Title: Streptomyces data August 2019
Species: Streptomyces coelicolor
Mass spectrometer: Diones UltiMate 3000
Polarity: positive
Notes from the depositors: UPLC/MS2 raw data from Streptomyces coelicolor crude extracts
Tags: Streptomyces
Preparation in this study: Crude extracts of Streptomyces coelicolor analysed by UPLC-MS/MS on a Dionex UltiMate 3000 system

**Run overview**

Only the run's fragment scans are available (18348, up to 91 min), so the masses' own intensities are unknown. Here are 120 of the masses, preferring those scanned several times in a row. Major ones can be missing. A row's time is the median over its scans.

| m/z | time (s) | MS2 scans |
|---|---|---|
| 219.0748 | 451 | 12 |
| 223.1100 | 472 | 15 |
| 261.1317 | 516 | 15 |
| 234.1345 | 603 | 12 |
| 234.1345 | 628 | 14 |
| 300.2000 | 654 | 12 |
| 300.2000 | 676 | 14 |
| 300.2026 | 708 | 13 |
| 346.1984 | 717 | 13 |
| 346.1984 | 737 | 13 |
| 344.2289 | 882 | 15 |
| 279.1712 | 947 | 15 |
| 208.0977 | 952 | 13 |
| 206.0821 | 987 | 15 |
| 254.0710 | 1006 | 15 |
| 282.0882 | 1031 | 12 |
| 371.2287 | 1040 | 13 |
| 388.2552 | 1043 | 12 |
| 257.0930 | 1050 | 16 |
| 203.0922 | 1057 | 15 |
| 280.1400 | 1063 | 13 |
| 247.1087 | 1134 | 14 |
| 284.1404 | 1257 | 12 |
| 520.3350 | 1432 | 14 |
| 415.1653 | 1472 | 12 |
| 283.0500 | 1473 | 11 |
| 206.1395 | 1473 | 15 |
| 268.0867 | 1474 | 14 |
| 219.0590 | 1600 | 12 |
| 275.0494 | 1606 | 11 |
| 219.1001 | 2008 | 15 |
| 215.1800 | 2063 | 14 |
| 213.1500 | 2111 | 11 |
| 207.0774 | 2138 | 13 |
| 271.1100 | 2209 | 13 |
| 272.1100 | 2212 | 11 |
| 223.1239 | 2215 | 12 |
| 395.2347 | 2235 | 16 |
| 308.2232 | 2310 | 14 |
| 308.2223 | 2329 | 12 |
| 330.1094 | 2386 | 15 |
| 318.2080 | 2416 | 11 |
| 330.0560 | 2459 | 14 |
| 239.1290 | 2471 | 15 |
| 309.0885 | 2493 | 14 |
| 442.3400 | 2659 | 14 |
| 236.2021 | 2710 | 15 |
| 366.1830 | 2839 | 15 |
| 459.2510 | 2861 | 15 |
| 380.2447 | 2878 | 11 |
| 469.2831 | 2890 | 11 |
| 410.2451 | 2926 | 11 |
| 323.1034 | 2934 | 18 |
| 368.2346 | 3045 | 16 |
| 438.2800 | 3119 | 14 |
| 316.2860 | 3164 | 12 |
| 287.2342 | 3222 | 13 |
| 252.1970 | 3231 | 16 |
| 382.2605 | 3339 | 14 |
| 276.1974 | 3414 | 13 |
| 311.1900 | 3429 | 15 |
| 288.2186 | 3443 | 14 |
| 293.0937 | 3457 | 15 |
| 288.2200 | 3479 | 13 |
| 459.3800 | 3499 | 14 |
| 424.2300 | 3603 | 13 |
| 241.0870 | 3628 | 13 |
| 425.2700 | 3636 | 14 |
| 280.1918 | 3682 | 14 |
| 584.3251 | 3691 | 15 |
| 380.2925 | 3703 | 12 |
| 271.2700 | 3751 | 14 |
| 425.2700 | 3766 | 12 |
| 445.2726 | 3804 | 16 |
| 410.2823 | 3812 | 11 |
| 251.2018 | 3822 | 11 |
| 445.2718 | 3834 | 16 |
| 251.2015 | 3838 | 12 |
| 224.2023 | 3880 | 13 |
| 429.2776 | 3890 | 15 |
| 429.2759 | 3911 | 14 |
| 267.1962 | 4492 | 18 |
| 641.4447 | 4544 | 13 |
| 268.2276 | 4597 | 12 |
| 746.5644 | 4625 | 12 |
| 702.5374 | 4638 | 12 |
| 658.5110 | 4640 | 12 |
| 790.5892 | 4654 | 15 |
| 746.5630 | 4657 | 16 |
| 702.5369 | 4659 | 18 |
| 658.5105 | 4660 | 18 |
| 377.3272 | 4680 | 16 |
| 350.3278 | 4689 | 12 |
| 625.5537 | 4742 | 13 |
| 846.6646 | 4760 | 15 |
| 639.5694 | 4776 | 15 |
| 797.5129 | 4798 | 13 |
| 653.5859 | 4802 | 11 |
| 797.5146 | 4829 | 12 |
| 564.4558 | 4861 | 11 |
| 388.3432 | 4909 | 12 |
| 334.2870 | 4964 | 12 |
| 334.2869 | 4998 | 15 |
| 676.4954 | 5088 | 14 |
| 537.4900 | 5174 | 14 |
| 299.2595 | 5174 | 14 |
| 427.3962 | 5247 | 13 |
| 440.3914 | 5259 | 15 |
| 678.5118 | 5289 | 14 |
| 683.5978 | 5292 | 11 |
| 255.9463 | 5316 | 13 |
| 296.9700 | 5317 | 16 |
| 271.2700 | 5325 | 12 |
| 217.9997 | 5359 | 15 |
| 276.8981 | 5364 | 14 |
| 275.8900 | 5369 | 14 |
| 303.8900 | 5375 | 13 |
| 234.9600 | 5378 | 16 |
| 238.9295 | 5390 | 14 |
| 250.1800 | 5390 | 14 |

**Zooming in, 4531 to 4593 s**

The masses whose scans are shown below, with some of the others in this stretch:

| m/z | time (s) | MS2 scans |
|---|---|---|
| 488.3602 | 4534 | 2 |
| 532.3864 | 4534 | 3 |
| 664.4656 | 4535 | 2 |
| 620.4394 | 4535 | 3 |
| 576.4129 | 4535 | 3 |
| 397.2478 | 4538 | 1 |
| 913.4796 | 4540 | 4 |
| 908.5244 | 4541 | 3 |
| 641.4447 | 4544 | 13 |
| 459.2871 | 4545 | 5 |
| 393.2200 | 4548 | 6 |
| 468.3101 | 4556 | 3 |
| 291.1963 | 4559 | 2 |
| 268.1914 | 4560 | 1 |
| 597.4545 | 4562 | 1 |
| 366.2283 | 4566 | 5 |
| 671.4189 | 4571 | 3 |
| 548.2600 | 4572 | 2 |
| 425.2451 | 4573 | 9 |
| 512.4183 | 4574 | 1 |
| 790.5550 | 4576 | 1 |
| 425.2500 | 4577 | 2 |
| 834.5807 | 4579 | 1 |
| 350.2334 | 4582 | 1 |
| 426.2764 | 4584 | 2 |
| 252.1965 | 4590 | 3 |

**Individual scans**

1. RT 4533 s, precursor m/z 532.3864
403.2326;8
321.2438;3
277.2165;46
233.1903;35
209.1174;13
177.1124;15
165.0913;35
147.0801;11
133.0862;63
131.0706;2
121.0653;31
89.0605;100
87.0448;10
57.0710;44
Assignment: Likely CC(C)(C)CC(C)(C)c1ccc(OCCOCCOCCOCCOCCOCCOCCO)cc1 (C28H50O8, [M+NH4]+). (p = 0.78). Class: Benzene and substituted derivatives.
Assigned peaks: 165.0913 C10H13O2+; 121.0653 C8H9O+; 87.0448 C4H7O2+; 57.0710 C4H9+ (piece *C(C)(C)C)
Possible structures for C28H50O8 [M+NH4]+ (probability): 0.78 CC(C)(C)CC(C)(C)c1ccc(OCCOCCOCCOCCOCCOCCOCCO)cc1; 0.22 not listed

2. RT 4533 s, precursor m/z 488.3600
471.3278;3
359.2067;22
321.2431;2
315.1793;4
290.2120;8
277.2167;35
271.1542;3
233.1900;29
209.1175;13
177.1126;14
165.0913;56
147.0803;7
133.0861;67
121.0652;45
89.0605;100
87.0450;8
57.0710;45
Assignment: Likely CC(C)(C)CC(C)(C)c1ccc(OCCOCCOCCOCCOCCOCCO)cc1 (C26H46O7, [M+NH4]+). (p = 0.77). Class: Benzene and substituted derivatives.
Assigned peaks: 209.1175 C12H17O3+; 165.0913 C10H13O2+; 121.0652 C8H9O+; 87.0450 C4H7O2+; 57.0710 C4H9+ (piece *C(C)(C)C)
Possible structures for C26H46O7 [M+NH4]+ (probability): 0.77 CC(C)(C)CC(C)(C)c1ccc(OCCOCCOCCOCCOCCOCCO)cc1; 0.23 not listed

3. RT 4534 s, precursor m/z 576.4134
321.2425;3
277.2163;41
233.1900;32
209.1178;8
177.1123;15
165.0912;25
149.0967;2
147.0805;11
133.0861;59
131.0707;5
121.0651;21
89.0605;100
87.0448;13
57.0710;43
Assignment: Tentatively Anapoe-X-114, CC(C)(C)CC(C)(C)c1ccc(OCCOCCOCCOCCOCCOCCOCCOCCO)cc1 (C30H54O9, [M+NH4]+). (p = 0.53).
Assigned peaks: 209.1178 C12H17O3+; 177.1123 C8H17O4+; 165.0912 C10H13O2+; 147.0805 C10H11O+; 133.0861 C6H13O3+; 131.0707 C6H11O3+; 121.0651 C8H9O+; 89.0605 C4H9O2+; 87.0448 C4H7O2+; 57.0710 C4H9+
Possible structures for C30H54O9 [M+NH4]+ (probability): 0.53 Anapoe-X-114, CC(C)(C)CC(C)(C)c1ccc(OCCOCCOCCOCCOCCOCCOCCOCCO)cc1; 0.11 CCCCCCCCc1ccc(OCCOCCOCCOCCOCCOCCOCCOCCO)cc1; 0.36 not listed

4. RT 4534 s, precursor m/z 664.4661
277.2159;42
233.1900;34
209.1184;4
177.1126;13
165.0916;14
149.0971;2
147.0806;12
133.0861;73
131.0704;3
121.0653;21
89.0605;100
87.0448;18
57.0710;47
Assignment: Ion C34H66NO11+, likely [M+NH4]+ of C34H62O11; structure open. (p = 0.98).
Assigned peaks: 209.1184 C12H17O3+; 177.1126 C8H17O4+; 165.0916 C10H13O2+; 147.0806 C10H11O+; 133.0861 C6H13O3+; 121.0653 C8H9O+; 89.0605 C4H9O2+; 87.0448 C4H7O2+; 57.0710 C4H9+
Possible structures for C34H62O11 [M+NH4]+ (probability): 0.48 Oxtoxynol-10, CC(C)(C)CC(C)(C)c1ccc(OCCOCCOCCOCCOCCOCCOCCOCCOCCOCCO)cc1; 0.10 CCCCCCCCc1ccc(OCCOCCOCCOCCOCCOCCOCCOCCOCCOCCO)cc1; 0.42 not listed

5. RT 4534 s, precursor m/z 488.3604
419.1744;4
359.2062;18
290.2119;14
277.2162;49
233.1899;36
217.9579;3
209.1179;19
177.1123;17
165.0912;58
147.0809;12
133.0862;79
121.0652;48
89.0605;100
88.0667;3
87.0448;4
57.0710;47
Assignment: Likely CC(C)(C)CC(C)(C)c1ccc(OCCOCCOCCOCCOCCOCCO)cc1 (C26H46O7, [M+NH4]+). (p = 0.77). Class: Benzene and substituted derivatives.
Assigned peaks: 209.1179 C12H17O3+; 165.0912 C10H13O2+; 147.0809 C10H11O+; 121.0652 C8H9O+; 57.0710 C4H9+ (piece *C(C)(C)C)
Possible structures for C26H46O7 [M+NH4]+ (probability): 0.77 CC(C)(C)CC(C)(C)c1ccc(OCCOCCOCCOCCOCCOCCO)cc1; 0.23 not listed

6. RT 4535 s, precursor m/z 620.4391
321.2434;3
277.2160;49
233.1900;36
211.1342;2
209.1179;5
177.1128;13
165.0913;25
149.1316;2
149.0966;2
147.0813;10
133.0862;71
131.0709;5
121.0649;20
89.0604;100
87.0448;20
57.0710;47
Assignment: Ion C32H62NO10+, likely [M+NH4]+ of C32H58O10; structure open. (p = 0.98).
Assigned peaks: 209.1179 C12H17O3+; 177.1128 C8H17O4+; 165.0913 C10H13O2+; 147.0813 C10H11O+; 133.0862 C6H13O3+; 131.0709 C6H11O3+; 121.0649 C8H9O+; 89.0604 C4H9O2+; 87.0448 C4H7O2+; 57.0710 C4H9+
Possible structures for C32H58O10 [M+NH4]+ (probability): 0.48 Igepal CA, CC(C)(C)CC(C)(C)c1ccc(OCCOCCOCCOCCOCCOCCOCCOCCOCCO)cc1; 0.10 CCCCCCCCc1ccc(OCCOCCOCCOCCOCCOCCOCCOCCOCCO)cc1; 0.42 not listed

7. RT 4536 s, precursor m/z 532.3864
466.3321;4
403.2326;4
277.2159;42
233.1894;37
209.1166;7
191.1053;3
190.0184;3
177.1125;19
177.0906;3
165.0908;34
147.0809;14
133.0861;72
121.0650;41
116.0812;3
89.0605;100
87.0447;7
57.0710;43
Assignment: Likely CC(C)(C)CC(C)(C)c1ccc(OCCOCCOCCOCCOCCOCCOCCO)cc1 (C28H50O8, [M+NH4]+). (p = 0.78). Class: Benzene and substituted derivatives.
Assigned peaks: 147.0809 C10H11O+; 121.0650 C8H9O+; 87.0447 C4H7O2+; 57.0710 C4H9+ (piece *C(C)(C)C)
Possible structures for C28H50O8 [M+NH4]+ (probability): 0.78 CC(C)(C)CC(C)(C)c1ccc(OCCOCCOCCOCCOCCOCCOCCO)cc1; 0.22 not listed

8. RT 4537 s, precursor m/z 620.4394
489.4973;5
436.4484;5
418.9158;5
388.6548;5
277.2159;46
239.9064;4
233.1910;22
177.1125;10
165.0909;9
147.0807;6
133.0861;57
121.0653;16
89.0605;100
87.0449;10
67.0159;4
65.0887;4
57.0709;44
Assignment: Ion C32H62NO10+, likely [M+NH4]+ of C32H58O10; structure open. (p = 0.96).
Assigned peaks: 233.1910 C16H25O+; 177.1125 C8H17O4+; 147.0807 C10H11O+; 133.0861 C6H13O3+; 121.0653 C8H9O+; 89.0605 C4H9O2+; 87.0449 C4H7O2+; 57.0709 C4H9+
Possible structures for C32H58O10 [M+NH4]+ (probability): 0.48 Igepal CA, CC(C)(C)CC(C)(C)c1ccc(OCCOCCOCCOCCOCCOCCOCCOCCOCCO)cc1; 0.10 CCCCCCCCc1ccc(OCCOCCOCCOCCOCCOCCOCCOCCOCCO)cc1; 0.42 not listed

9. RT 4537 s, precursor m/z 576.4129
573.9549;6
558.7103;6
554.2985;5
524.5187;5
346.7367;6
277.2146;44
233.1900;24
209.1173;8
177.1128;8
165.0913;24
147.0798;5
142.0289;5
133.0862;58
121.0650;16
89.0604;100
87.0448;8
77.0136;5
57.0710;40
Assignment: Tentatively Anapoe-X-114, CC(C)(C)CC(C)(C)c1ccc(OCCOCCOCCOCCOCCOCCOCCOCCO)cc1 (C30H54O9, [M+NH4]+). (p = 0.51).
Assigned peaks: 177.1128 C8H17O4+; 165.0913 C10H13O2+; 133.0862 C6H13O3+; 121.0650 C8H9O+; 89.0604 C4H9O2+; 87.0448 C4H7O2+; 57.0710 C4H9+
Possible structures for C30H54O9 [M+NH4]+ (probability): 0.51 Anapoe-X-114, CC(C)(C)CC(C)(C)c1ccc(OCCOCCOCCOCCOCCOCCOCCOCCO)cc1; 0.11 CCCCCCCCc1ccc(OCCOCCOCCOCCOCCOCCOCCOCCO)cc1; 0.38 not listed

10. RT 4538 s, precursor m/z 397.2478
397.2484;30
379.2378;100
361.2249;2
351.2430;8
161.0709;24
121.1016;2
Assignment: Mass differences fit H2O to 379.2378. Formula: undetermined. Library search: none.

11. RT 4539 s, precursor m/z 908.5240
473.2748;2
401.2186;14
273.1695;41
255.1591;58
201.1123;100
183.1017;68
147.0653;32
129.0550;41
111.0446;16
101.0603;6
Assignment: By mass alone: 111.0446 C6H7O2+, 101.0603 C5H9O2+. Formula: undetermined. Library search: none.

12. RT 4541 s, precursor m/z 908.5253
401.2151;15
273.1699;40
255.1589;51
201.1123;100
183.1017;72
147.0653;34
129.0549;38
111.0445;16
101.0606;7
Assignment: By mass alone: 111.0445 C6H7O2+, 101.0606 C5H9O2+. Formula: undetermined. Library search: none.

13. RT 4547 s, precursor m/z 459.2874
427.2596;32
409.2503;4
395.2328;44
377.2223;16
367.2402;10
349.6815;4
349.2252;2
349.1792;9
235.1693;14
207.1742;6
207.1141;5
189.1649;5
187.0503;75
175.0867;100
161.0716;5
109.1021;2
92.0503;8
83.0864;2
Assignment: Ion C26H39N2O5+, likely [M+H]+ of C26H38N2O5; structure open.

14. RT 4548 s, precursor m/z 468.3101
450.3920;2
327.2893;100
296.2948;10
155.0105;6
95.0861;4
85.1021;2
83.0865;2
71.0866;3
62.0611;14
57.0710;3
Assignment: LPE 17:0, C22H46NO7P, [M+H]+; lysophosphatidylethanolamine by its class-specific fragments.
Assigned peaks: 155.0105 C3H8O5P+; 95.0861 C7H11+; 62.0611 C2H8NO+

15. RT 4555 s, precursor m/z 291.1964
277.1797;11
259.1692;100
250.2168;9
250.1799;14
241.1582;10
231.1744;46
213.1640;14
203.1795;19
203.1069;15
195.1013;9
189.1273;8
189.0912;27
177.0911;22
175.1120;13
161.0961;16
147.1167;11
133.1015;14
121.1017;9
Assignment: Mass differences fit C2H4O2 to 231.1744. By mass alone: 133.1015 C10H13+, 121.1017 C9H13+. Formula: undetermined. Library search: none.

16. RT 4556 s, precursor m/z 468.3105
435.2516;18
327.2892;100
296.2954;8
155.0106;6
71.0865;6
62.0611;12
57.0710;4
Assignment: [M+H]+ of LPE 17:0, C22H46NO7P (rule-based lipid annotation). Branching and the place of the chain on the backbone are not determined.
Assigned peaks: 296.2954 C19H38NO+; 155.0106 C3H8O5P+; 71.0865 C5H11+; 62.0611 C2H8NO+; 57.0710 C4H9+

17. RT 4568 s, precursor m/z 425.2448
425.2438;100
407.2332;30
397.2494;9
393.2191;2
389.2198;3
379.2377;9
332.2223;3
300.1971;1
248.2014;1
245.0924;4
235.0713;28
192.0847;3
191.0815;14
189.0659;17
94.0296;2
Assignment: Ion formula probably C25H33N2O4+. This scan alone may not settle the call.

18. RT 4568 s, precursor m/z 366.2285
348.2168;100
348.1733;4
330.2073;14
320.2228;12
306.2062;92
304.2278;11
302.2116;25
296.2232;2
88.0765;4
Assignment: Mass differences fit 2 H2O to 330.2073, CH2O2 to 320.2228. Formula: undetermined. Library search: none.

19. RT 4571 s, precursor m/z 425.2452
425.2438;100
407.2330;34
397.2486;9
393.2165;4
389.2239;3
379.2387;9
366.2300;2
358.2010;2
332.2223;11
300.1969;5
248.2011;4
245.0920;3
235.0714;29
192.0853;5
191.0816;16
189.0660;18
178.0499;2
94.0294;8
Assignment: Composition C25H33N2O4+; not identified further. This scan alone may not settle the call.

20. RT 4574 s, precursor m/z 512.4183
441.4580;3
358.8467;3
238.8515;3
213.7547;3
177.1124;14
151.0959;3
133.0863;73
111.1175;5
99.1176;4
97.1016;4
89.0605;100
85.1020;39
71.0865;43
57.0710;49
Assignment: [M+NH4]+ of C26H54O8; a weak lead is Dodecylheptaglycol, CCCCCCCCCCCCOCCOCCOCCOCCOCCOCCOCCO or something close to it. (p = 0.53). Class: Organooxygen compounds.
Assigned peaks: 177.1124 C8H17O4+; 133.0863 C6H13O3+; 111.1175 C8H15+; 89.0605 C4H9O2+; 85.1020 C6H13+; 71.0865 C5H11+; 57.0710 C4H9+

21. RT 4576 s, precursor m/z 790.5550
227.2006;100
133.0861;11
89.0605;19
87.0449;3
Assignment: Ion formula probably C38H80NO15+. The call may need more than this one scan.

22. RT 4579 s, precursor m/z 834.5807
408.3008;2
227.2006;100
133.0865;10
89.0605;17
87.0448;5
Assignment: Composition C40H84NO16+; not identified further.

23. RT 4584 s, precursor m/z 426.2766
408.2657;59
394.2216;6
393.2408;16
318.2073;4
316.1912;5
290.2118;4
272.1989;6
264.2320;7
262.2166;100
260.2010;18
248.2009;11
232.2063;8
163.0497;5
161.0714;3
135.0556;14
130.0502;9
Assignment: Mass differences fit H2O to 408.2657. By mass alone: 130.0502 C5H8NO3+. Formula: undetermined. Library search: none.

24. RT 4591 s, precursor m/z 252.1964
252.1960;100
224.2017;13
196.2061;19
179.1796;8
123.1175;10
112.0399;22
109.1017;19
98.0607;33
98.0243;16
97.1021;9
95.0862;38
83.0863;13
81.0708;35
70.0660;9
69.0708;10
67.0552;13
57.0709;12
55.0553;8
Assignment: Composition C15H26NO2+; not identified further. (p = 0.95).
Assigned peaks: 252.1960 C15H26NO2+ (precursor); 224.2017 C14H26NO+; 179.1796 C13H23+; 123.1175 C9H15+; 112.0399 C5H6NO2+; 109.1017 C8H13+; 98.0607 C5H8NO+; 98.0243 C4H4NO2+; 97.1021 C7H13+; 95.0862 C7H11+; 83.0863 C6H11+; 81.0708 C6H9+; 70.0660 C4H8N+; 69.0708 C5H9+; 67.0552 C5H7+; 57.0709 C4H9+; 55.0553 C4H7+

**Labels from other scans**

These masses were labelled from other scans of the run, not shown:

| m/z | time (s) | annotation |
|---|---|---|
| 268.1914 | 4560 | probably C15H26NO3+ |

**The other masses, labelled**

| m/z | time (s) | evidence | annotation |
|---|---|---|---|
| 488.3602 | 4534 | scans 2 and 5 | likely CC(C)(C)CC(C)(C)c1ccc(OCCOCCOCCOCCOCCOCCO)cc1, C26H46O7 [M+NH4]+, usually a lab contaminant |
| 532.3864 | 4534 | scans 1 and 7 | likely CC(C)(C)CC(C)(C)c1ccc(OCCOCCOCCOCCOCCOCCOCCO)cc1, C28H50O8 [M+NH4]+, usually a lab contaminant |
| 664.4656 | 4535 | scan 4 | probably C34H62O11 [M+NH4]+, in a PEG-type series, so probably a contaminant |
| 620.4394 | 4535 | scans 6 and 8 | probably C32H58O10 [M+NH4]+, in a PEG-type series, so probably a contaminant |
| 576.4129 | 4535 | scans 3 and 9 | tentatively Anapoe-X-114, C30H54O9 [M+NH4]+, usually a lab contaminant |
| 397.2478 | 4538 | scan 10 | unassigned |
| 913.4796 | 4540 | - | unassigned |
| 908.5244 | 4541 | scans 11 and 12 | unassigned |
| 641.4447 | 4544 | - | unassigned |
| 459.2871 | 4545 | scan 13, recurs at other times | probably C26H38N2O5 [M+H]+ (perhaps background, or a peak's tail) |
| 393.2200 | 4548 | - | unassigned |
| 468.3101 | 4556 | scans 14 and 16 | LPE 17:0, C22H46NO7P [M+H]+ |
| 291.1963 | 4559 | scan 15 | unassigned |
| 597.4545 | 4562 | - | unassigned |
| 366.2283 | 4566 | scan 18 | unassigned |
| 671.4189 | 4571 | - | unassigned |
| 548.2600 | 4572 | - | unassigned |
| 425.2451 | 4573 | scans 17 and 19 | tentatively C25H33N2O4+ |
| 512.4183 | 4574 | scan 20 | tentatively Dodecylheptaglycol or an isomer, C26H54O8 [M+NH4]+, usually a lab contaminant |
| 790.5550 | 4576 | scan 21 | tentatively C38H80NO15+ |
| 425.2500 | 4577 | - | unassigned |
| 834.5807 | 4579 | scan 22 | probably C40H84NO16+ |
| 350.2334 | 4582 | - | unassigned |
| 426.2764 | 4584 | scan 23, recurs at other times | unassigned (perhaps background, or a peak's tail) |
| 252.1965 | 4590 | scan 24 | C15H26NO2+ |